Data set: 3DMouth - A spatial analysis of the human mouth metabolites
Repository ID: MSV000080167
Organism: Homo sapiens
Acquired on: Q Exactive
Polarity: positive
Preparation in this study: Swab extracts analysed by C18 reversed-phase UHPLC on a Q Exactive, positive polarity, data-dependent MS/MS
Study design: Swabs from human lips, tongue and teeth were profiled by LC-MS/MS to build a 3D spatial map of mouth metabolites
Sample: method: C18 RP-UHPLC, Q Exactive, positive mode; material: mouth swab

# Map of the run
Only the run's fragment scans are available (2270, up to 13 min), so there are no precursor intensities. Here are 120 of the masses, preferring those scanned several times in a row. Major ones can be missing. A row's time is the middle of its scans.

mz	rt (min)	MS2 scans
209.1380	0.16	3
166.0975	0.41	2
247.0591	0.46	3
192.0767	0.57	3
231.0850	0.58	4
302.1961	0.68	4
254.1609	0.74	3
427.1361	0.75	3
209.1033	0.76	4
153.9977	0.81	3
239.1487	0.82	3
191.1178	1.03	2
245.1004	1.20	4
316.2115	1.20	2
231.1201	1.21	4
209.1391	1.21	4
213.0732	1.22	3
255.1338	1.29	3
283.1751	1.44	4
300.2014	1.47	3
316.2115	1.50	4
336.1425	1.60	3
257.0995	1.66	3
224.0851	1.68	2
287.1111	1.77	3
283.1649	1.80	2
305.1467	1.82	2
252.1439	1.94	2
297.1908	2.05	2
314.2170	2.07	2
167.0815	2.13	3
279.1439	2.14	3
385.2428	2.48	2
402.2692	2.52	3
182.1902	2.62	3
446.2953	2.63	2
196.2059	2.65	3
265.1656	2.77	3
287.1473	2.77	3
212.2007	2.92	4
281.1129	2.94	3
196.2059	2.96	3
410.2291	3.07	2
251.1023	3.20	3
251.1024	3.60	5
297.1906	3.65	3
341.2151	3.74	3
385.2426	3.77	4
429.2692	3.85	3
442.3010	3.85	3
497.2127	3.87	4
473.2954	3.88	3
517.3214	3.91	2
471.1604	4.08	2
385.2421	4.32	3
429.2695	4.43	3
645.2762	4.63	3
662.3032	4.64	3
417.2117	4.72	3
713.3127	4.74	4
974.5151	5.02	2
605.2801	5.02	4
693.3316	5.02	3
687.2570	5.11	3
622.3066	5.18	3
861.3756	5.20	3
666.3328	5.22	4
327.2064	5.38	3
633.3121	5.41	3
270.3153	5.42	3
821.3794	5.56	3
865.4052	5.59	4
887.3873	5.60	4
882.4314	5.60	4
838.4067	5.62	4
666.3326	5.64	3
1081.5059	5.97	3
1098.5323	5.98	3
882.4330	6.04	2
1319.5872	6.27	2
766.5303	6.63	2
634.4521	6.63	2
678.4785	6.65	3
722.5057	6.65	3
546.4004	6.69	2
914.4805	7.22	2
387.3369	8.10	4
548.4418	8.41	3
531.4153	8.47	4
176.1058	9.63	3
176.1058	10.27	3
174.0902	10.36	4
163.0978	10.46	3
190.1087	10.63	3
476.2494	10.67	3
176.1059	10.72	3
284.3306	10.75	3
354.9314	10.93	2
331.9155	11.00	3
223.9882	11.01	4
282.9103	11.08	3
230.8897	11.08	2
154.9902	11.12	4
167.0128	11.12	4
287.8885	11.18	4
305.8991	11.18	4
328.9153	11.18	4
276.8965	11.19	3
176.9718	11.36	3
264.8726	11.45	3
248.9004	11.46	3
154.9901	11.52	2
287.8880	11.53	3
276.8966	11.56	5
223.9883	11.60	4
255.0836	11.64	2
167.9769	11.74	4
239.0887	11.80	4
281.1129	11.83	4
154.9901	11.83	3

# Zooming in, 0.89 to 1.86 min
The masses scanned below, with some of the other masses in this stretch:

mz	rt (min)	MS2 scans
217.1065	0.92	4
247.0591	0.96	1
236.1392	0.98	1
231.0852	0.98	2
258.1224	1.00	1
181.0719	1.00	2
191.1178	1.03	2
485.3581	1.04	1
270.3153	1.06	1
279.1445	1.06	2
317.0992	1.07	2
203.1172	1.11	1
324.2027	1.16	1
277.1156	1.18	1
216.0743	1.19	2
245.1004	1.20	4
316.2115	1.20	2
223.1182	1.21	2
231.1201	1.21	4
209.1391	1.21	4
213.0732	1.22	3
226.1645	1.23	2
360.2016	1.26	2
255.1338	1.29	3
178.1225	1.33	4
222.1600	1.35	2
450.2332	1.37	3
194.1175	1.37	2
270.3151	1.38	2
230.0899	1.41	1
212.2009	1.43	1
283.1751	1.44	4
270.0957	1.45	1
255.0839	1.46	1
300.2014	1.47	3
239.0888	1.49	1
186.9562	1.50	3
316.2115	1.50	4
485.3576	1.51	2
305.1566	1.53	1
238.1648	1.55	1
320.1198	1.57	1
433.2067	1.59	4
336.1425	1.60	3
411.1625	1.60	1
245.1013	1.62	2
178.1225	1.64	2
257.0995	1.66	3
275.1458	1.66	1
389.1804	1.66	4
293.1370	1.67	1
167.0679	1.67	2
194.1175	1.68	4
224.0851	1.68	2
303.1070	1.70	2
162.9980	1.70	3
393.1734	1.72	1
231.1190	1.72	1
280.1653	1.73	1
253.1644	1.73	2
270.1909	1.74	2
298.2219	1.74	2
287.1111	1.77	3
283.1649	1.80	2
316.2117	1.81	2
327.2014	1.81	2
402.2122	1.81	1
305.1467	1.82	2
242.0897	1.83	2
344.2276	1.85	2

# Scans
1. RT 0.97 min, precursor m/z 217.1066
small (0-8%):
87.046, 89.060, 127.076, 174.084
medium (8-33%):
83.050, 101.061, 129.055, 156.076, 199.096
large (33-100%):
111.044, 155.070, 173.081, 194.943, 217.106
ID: Ion formula C10H17O5+; adduct and structure open. (p = 0.99).
Assigned peaks: 217.106 C10H17O5+ (precursor); 199.096 C10H15O4+ (loss of H2O); 129.055 C6H9O3+ (loss of C4H8O2); 127.076 C7H11O2+ (loss of C3H6O3); 111.044 C6H7O2+ (loss of C4H10O3); 101.061 C5H9O2+ (loss of C5H8O3); 89.060 C4H9O2+ (loss of C6H8O3); 87.046 C4H7O2+ (loss of C6H10O3); 83.050 C5H7O+ (loss of C5H10O4)

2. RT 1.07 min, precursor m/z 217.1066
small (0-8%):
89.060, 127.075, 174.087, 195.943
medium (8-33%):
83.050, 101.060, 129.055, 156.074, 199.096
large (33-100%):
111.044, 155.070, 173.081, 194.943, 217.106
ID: Ion formula C10H17O5+; adduct and structure open. May be an in-source fragment. (p = 0.99).
Assigned peaks: 217.106 C10H17O5+ (precursor); 199.096 C10H15O4+ (loss of H2O); 129.055 C6H9O3+ (loss of C4H8O2); 127.075 C7H11O2+ (loss of C3H6O3); 111.044 C6H7O2+ (loss of C4H10O3); 101.060 C5H9O2+ (loss of C5H8O3); 89.060 C4H9O2+ (loss of C6H8O3); 83.050 C5H7O+ (loss of C5H10O4)

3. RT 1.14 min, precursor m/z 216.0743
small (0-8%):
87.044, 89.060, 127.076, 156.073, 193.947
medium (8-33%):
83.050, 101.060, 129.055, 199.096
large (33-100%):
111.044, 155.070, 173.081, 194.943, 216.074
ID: Ion formula C9H11N3NaO2+; adduct and structure open. Another ion of the same compound would help confirm this. (p = 0.91).
Assigned peaks: 216.074 C9H11N3NaO2+ (precursor); 127.076 C7H11O2+ (loss of C2N3Na); 111.044 C6H7O2+ (loss of C3H4N3Na); 101.060 C5H9O2+ (loss of C4H2N3Na); 87.044 C4H7O2+ (loss of C5H4N3Na); 83.050 C5H7O+ (loss of C4H4N3NaO)

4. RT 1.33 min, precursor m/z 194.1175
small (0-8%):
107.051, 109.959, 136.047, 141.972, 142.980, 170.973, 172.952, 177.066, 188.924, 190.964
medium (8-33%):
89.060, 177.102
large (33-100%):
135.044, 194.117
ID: Ion formula C11H16NO2+; adduct and structure open. (p = 0.98).
Assigned peaks: 194.117 C11H16NO2+ (precursor); 135.044 C8H7O2+ (loss of C3H9N); 107.051 C7H7O+ (loss of C4H9NO)

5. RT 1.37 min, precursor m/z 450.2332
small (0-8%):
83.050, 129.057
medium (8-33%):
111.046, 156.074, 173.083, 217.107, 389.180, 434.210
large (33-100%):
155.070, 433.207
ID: Ion formula C20H36NO10+; adduct and structure open. (p = 0.99). Likely class: Carboxylic acids and derivatives.
Assigned peaks: 433.207 C20H33O10+ (loss of NH3); 389.180 C18H29O9+ (loss of C2H7NO); 217.107 C10H17O5+; 111.046 C6H7O2+; 83.050 C5H7O+

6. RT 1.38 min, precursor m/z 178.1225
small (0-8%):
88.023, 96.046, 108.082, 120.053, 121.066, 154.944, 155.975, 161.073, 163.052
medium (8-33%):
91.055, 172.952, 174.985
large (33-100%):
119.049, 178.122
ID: Ion formula C11H16NO+; adduct and structure open. (p = 1.00).
Assigned peaks: 178.122 C11H16NO+ (precursor); 121.066 C8H9O+ (loss of C3H7N); 119.049 C8H7O+ (loss of C3H9N); 108.082 C7H10N+ (loss of C4H6O); 96.046 C5H6NO+ (loss of C6H10); 91.055 C7H7+ (loss of C4H9NO)

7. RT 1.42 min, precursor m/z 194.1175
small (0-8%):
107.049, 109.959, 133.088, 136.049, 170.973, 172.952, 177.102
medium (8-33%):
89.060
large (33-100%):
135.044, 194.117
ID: Ion formula C11H16NO2+; adduct and structure open. (p = 0.99).
Assigned peaks: 194.117 C11H16NO2+ (precursor); 135.044 C8H7O2+ (loss of C3H9N); 107.049 C7H7O+ (loss of C4H9NO)

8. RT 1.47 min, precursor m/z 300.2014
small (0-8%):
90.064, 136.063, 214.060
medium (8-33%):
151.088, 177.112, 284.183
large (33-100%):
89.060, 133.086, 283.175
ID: Best structure, with high confidence: Hexaethylene glycol, OCCOCCOCCOCCOCCOCCO (C12H26O7, [M+NH4]+). (p = 0.92). Likely class: Organooxygen compounds.
Ranked candidates for C12H26O7 [M+NH4]+: 0.92 Hexaethylene glycol, OCCOCCOCCOCCOCCOCCO; 0.08 not listed
Assigned peaks: 283.175 C12H27O7+ (loss of NH3); 89.060 C4H9O2+ (piece *CCOCCO)

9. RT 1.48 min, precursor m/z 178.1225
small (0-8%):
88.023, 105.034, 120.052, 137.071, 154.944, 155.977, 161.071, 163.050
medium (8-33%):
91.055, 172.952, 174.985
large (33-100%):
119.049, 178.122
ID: Ion formula C11H16NO+; adduct and structure open. (p = 1.00).
Assigned peaks: 178.122 C11H16NO+ (precursor); 119.049 C8H7O+ (loss of C3H9N); 105.034 C7H5O+ (loss of C4H11N); 91.055 C7H7+ (loss of C4H9NO)

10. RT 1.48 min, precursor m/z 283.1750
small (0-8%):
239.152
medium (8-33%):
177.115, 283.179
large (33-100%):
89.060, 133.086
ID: Elutes with scan 8, and together they fit one molecule, C12H26O7, as [M+NH4]+ there and [M+H]+ here. Putatively Hexaethylene glycol (C12H26O7, [M+H]+): C(COCCOCCOCCO)OCCOCCO Isomers are not excluded. Belongs to Organic oxygen compounds / Organooxygen compounds.
Assigned peaks: 283.179 C12H27O7+ (precursor); 89.060 C4H9O2+ (piece *CCOCCO)

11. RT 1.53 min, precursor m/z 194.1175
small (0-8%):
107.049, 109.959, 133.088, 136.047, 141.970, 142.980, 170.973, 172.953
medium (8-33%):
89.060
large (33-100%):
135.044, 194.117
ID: Ion formula C11H16NO2+; adduct and structure open. (p = 0.99).
Assigned peaks: 194.117 C11H16NO2+ (precursor); 135.044 C8H7O2+ (loss of C3H9N); 107.049 C7H7O+ (loss of C4H9NO)

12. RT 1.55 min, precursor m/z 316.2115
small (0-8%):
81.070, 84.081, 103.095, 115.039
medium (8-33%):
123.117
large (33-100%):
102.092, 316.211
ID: C16H30NO5+; most likely C16H29NO5 as [M+H]+. No structure assigned. (p = 0.92). Likely class: Fatty Acyls.
Ranked candidates for C16H29NO5 [M+H]+: 0.11 COC(=O)CCC(=O)OCCN1C(C)(C)CC(O)CC1(C)C; 0.03 CC1(C)CC(OC(=O)CCCC(=O)O)CC(C)(C)N1CCO (in silico); 0.03 COC(=O)CCC(=O)OC1CC(C)(C)N(CCO)C(C)(C)C1 (in silico); 0.83 not listed
Assigned peaks: 316.211 C16H30NO5+ (precursor); 123.117 C9H15+ (loss of C7H15NO5); 115.039 C5H7O3+; 102.092 C5H12NO+; 84.081 C5H10N+; 81.070 C6H9+

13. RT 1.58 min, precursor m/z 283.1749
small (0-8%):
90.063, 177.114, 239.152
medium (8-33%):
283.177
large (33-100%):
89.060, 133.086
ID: Elutes with scan 8, and the two masses fit one molecule, C12H26O7, as [M+NH4]+ there and [M+H]+ here. Putatively Hexaethylene glycol (C12H26O7, [M+H]+): OCCOCCOCCOCCOCCOCCO. (Organic oxygen compounds > Organooxygen compounds).
Assigned peaks: 283.177 C12H27O7+ (precursor); 89.060 C4H9O2+ (piece *CCOCCO)

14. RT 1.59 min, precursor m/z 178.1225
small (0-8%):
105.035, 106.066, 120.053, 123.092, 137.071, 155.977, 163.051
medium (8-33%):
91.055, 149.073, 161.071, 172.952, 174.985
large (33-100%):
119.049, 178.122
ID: Ion formula C11H16NO+; adduct and structure open. (p = 1.00).
Assigned peaks: 178.122 C11H16NO+ (precursor); 119.049 C8H7O+ (loss of C3H9N); 106.066 C7H8N+ (loss of C4H8O); 105.035 C7H5O+ (loss of C4H11N); 91.055 C7H7+ (loss of C4H9NO)

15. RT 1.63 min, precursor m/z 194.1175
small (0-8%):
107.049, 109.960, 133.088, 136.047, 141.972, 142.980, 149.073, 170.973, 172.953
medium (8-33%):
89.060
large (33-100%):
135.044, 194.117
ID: Ion formula C11H16NO2+; adduct and structure open. (p = 0.99).
Assigned peaks: 194.117 C11H16NO2+ (precursor); 135.044 C8H7O2+ (loss of C3H9N); 107.049 C7H7O+ (loss of C4H9NO)

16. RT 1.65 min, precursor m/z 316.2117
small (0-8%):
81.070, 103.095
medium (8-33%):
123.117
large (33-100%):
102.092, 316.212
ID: C16H30NO5+; most likely C16H29NO5 as [M+H]+. No structure assigned. (p = 0.92). Likely class: Fatty Acyls.
Ranked candidates for C16H29NO5 [M+H]+: 0.11 COC(=O)CCC(=O)OCCN1C(C)(C)CC(O)CC1(C)C; 0.03 CC1(C)CC(OC(=O)CCCC(=O)O)CC(C)(C)N1CCO (in silico); 0.03 COC(=O)CCC(=O)OC1CC(C)(C)N(CCO)C(C)(C)C1 (in silico); 0.83 not listed
Assigned peaks: 316.212 C16H30NO5+ (precursor); 123.117 C9H15+ (loss of C7H15NO5); 102.092 C5H12NO+; 81.070 C6H9+

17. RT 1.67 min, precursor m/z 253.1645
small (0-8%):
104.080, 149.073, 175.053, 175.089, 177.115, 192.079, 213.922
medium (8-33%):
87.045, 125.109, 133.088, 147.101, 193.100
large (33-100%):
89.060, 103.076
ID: C11H25O6+; most likely C11H24O6 as [M+H]+. No structure assigned. (p = 0.99). Likely class: Organooxygen compounds.
Ranked candidates for C11H24O6 [M+H]+: 0.19 2,5,8,11,14-Pentaoxahexadecan-16-ol, COCCOCCOCCOCCOCCO; 0.81 not listed
Assigned peaks: 147.101 C7H15O3+ (loss of C4H10O3); 103.076 C5H11O2+ (loss of C6H14O4); 89.060 C4H9O2+ (loss of C7H16O4); 87.045 C4H7O2+

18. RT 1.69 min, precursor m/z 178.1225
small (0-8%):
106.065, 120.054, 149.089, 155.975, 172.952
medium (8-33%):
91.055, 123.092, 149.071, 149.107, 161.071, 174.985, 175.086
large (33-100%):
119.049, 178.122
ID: Ion formula C11H16NO+; adduct and structure open.

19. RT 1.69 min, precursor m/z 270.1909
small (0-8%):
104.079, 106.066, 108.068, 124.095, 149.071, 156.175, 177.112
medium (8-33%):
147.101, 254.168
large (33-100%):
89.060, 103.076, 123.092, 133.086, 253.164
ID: Comes out with scan 17, and the two masses fit one molecule, C11H24O6, as [M+H]+ there and [M+NH4]+ here. So this ion is probably C11H28NO6+.
Assigned peaks: 253.164 C11H25O6+ (loss of NH3); 177.112 C8H17O4+; 156.175 C10H22N+; 147.101 C7H15O3+; 103.076 C5H11O2+; 89.060 C4H9O2+

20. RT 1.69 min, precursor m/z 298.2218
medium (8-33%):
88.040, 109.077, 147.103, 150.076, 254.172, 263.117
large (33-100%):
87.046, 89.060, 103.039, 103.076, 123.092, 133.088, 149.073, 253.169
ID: Best ion formula, uncertain: C13H32NO6+. (p = 0.57).
Assigned peaks: 150.076 C5H12NO4+; 103.076 C5H11O2+; 103.039 C4H7O3+; 89.060 C4H9O2+; 87.046 C4H7O2+

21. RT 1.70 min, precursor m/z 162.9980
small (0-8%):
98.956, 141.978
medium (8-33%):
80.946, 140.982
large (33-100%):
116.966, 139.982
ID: Likely inorganic or metal-containing ion. (p = 0.80)

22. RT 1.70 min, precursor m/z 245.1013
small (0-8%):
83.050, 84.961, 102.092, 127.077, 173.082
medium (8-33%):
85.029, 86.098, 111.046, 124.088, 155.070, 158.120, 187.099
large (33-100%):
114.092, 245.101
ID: Best ion formula, uncertain: C10H14N4NaO2+. A better scan would help confirm this. (p = 0.80).
Assigned peaks: 245.101 C10H14N4NaO2+ (precursor); 187.099 C10H11N4+; 114.092 C6H12NO+ (loss of C4H2N3NaO); 111.046 C6H7O2+ (loss of C4H7N4Na); 102.092 C5H12NO+ (loss of C5H2N3NaO); 86.098 C5H12N+ (loss of C5H2N3NaO2); 85.029 C4H5O2+ (loss of C6H9N4Na); 83.050 C5H7O+ (loss of C5H7N4NaO)

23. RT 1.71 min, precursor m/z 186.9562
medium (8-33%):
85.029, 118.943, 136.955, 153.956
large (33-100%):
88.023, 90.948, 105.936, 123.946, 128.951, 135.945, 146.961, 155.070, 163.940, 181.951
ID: Likely inorganic or metal-containing ion. (p = 0.80)

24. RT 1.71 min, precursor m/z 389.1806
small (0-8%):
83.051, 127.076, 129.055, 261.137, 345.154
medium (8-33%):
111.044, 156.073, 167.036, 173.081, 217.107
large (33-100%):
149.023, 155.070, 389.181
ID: [M+H]+ of C18H28O9; best candidate, uncertain: 1,4,7,14,17-pentaoxacyclotricosane-8,13,18,23-tetrone, O=C1CCCCC(=O)OCCOC(=O)CCCCC(=O)OCCOCCO1. (p = 0.65).
Ranked candidates for C18H28O9 [M+H]+: 0.65 1,4,7,14,17-pentaoxacyclotricosane-8,13,18,23-tetrone, O=C1CCCCC(=O)OCCOC(=O)CCCCC(=O)OCCOCCO1; 0.35 not listed
Assigned peaks: 389.181 C18H29O9+ (precursor); 345.154 C16H25O8+ (loss of C2H4O); 217.107 C10H17O5+ (loss of C8H12O4); 149.023 C8H5O3+; 129.055 C6H9O3+; 127.076 C7H11O2+; 111.044 C6H7O2+; 83.051 C5H7O+

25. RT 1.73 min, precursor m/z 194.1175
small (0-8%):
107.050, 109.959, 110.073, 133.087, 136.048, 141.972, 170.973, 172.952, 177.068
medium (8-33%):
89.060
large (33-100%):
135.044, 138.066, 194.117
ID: Ion formula C11H16NO2+; adduct and structure open. (p = 0.99).
Assigned peaks: 194.117 C11H16NO2+ (precursor); 135.044 C8H7O2+ (loss of C3H9N); 107.050 C7H7O+ (loss of C4H9NO)

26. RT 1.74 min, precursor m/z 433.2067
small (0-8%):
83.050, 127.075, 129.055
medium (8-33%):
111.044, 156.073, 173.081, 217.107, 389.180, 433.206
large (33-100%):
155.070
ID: [M+H]+ of C20H32O10; best candidate, uncertain: 1,4,7,14,17,20-hexaoxacyclohexacosane-8,13,21,26-tetrone, O=C1CCCCC(=O)OCCOCCOC(=O)CCCCC(=O)OCCOCCO1. (p = 0.67). Likely class: Carboxylic acids and derivatives.
Ranked candidates for C20H32O10 [M+H]+: 0.67 1,4,7,14,17,20-hexaoxacyclohexacosane-8,13,21,26-tetrone, O=C1CCCCC(=O)OCCOCCOC(=O)CCCCC(=O)OCCOCCO1; 0.33 not listed
Assigned peaks: 433.206 C20H33O10+ (precursor); 389.180 C18H29O9+ (loss of C2H4O); 217.107 C10H17O5+; 129.055 C6H9O3+; 127.075 C7H11O2+; 111.044 C6H7O2+; 83.050 C5H7O+

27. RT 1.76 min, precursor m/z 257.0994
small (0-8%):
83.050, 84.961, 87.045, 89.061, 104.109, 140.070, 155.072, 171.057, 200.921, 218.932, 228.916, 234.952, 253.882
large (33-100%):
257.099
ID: Ion formula C10H18NaO6+; adduct and structure open. Another ion of the same compound would help confirm this.

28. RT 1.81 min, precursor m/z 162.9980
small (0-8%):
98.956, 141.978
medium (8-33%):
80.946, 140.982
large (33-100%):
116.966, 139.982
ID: Likely inorganic or metal-containing ion. (p = 0.80)

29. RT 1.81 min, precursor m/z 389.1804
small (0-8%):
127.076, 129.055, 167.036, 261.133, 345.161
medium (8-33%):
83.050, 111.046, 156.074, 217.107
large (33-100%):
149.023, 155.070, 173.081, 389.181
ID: [M+H]+ of C18H28O9; best candidate, uncertain: 1,4,7,14,17-pentaoxacyclotricosane-8,13,18,23-tetrone, O=C1CCCCC(=O)OCCOC(=O)CCCCC(=O)OCCOCCO1. (p = 0.65).
Ranked candidates for C18H28O9 [M+H]+: 0.65 1,4,7,14,17-pentaoxacyclotricosane-8,13,18,23-tetrone, O=C1CCCCC(=O)OCCOC(=O)CCCCC(=O)OCCOCCO1; 0.35 not listed
Assigned peaks: 389.181 C18H29O9+ (precursor); 261.133 C12H21O6+ (loss of C6H8O3); 217.107 C10H17O5+ (loss of C8H12O4); 149.023 C8H5O3+; 129.055 C6H9O3+; 127.076 C7H11O2+; 111.046 C6H7O2+; 83.050 C5H7O+

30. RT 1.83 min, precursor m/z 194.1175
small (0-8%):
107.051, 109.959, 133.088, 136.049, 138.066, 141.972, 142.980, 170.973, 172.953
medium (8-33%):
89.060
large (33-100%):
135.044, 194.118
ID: Ion formula C11H16NO2+; adduct and structure open. (p = 0.99).
Assigned peaks: 194.118 C11H16NO2+ (precursor); 135.044 C8H7O2+ (loss of C3H9N); 107.051 C7H7O+ (loss of C4H9NO)

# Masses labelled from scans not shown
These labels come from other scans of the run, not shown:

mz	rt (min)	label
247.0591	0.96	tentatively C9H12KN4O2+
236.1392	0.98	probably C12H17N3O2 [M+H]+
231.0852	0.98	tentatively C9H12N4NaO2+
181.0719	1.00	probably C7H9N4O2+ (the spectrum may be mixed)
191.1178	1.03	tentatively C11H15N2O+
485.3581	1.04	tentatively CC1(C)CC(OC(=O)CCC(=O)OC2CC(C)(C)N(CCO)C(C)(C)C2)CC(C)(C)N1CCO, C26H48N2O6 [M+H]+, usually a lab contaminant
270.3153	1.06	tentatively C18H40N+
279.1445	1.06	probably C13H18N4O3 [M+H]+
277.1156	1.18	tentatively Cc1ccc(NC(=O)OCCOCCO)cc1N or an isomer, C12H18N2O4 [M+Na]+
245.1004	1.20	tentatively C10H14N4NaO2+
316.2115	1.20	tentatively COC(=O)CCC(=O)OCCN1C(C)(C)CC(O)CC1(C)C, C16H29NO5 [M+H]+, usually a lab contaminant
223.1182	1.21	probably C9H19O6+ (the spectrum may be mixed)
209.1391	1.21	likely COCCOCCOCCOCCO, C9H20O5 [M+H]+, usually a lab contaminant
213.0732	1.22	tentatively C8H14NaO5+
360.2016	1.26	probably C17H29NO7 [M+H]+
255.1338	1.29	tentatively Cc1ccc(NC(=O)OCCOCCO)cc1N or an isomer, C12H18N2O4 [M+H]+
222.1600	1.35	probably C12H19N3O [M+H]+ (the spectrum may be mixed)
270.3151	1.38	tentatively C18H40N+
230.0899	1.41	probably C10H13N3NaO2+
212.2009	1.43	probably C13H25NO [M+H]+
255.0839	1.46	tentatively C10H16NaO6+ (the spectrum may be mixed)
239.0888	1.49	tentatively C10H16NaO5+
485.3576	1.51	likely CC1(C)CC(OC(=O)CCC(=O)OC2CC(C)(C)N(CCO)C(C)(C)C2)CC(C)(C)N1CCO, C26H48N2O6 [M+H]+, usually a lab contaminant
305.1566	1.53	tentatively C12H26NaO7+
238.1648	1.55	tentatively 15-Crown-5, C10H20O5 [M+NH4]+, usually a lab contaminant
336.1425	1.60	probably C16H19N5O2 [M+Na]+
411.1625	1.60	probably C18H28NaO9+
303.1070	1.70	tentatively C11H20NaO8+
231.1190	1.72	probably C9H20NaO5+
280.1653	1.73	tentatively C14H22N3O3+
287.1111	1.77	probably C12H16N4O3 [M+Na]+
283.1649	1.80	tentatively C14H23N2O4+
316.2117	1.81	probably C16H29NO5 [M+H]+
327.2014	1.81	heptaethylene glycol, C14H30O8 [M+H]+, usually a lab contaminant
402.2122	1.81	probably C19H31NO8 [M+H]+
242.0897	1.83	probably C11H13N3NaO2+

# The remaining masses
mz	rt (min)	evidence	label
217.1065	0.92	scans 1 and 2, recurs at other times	C10H17O5+ (perhaps background, or a peak's tail)
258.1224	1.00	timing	probably [M+Na]+ of the molecule that gives 236.1392 (C12H17N3O2)
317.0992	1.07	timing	probably [M+K]+ of the molecule that gives 279.1445 (C13H18N4O3)
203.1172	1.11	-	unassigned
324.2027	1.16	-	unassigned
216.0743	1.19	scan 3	probably C9H11N3NaO2+
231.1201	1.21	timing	probably [M+Na]+ of the molecule that gives 209.1391 (likely COCCOCCOCCOCCO), usually a lab contaminant
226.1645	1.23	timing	probably [M+NH4]+ of the molecule that gives 209.1391 (likely COCCOCCOCCOCCO), usually a lab contaminant
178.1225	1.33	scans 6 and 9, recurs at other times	C11H16NO+ (perhaps background, or a peak's tail)
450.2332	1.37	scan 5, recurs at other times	C20H36NO10+ (perhaps background, or a peak's tail)
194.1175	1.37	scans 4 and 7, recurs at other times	C11H16NO2+ (perhaps background, or a peak's tail)
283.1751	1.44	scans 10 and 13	putatively Hexaethylene glycol, C12H26O7 [M+H]+, usually a lab contaminant
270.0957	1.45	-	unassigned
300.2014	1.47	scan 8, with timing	probably [M+NH4]+ of the molecule that gives 283.1751 (putatively Hexaethylene glycol), usually a lab contaminant
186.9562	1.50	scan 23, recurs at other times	probably an inorganic or metal-containing ion (perhaps background, or a peak's tail)
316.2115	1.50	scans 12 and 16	probably C16H29NO5 [M+H]+
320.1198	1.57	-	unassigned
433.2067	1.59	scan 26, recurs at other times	tentatively 1,4,7,14,17,20-hexaoxacyclohexacosane-8,13,21,26-tetrone, C20H32O10 [M+H]+, usually a lab contaminant (perhaps background, or a peak's tail)
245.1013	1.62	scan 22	tentatively C10H14N4NaO2+
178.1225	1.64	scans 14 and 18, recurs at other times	C11H16NO+ (perhaps background, or a peak's tail)
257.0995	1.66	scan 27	probably C10H18NaO6+
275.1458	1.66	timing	probably [M+Na]+ of the molecule that gives 253.1644 (C11H24O6), in a PEG-type series, so probably a contaminant
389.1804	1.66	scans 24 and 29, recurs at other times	tentatively 1,4,7,14,17-pentaoxacyclotricosane-8,13,18,23-tetrone, C18H28O9 [M+H]+, usually a lab contaminant (perhaps background, or a peak's tail)
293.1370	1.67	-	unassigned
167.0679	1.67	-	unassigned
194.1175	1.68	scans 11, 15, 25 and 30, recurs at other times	C11H16NO2+ (perhaps background, or a peak's tail)
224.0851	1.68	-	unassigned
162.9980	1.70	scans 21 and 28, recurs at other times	probably an inorganic or metal-containing ion (perhaps background, or a peak's tail)
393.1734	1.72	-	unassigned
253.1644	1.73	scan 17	probably C11H24O6 [M+H]+, in a PEG-type series, so probably a contaminant
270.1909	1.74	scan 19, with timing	probably [M+NH4]+ of the molecule that gives 253.1644 (C11H24O6), in a PEG-type series, so probably a contaminant
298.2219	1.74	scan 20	tentatively C13H32NO6+, in a PEG-type series, so probably a contaminant
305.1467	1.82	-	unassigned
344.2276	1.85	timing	probably [M+NH4]+ of the molecule that gives 327.2014 (heptaethylene glycol), usually a lab contaminant

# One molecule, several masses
- At 0.98 min, 2 masses probably come from one molecule, C12H17N3O2: 236.1392 [M+H]+ and 258.1224 [M+Na]+.
- At 1.06 min, 2 masses probably come from one molecule, C13H18N4O3: 279.1445 [M+H]+ and 317.0992 [M+K]+.
- At 1.21 min, 3 masses probably come from one molecule, likely COCCOCCOCCOCCO (C9H20O5), usually a lab contaminant: 209.1391 [M+H]+, 231.1201 [M+Na]+ and 226.1645 [M+NH4]+.
- At 1.44 min, 2 masses probably come from one molecule, putatively Hexaethylene glycol (C12H26O7), usually a lab contaminant: 283.1751 [M+H]+ and 300.2014 [M+NH4]+.
- At 1.73 min, 3 masses probably come from one molecule, C11H24O6, in a PEG-type series, so probably a contaminant: 253.1644 [M+H]+, 275.1458 [M+Na]+ and 270.1909 [M+NH4]+.
- At 1.81 min, 2 masses probably come from one molecule, heptaethylene glycol (C14H30O8), usually a lab contaminant: 327.2014 [M+H]+ and 344.2276 [M+NH4]+.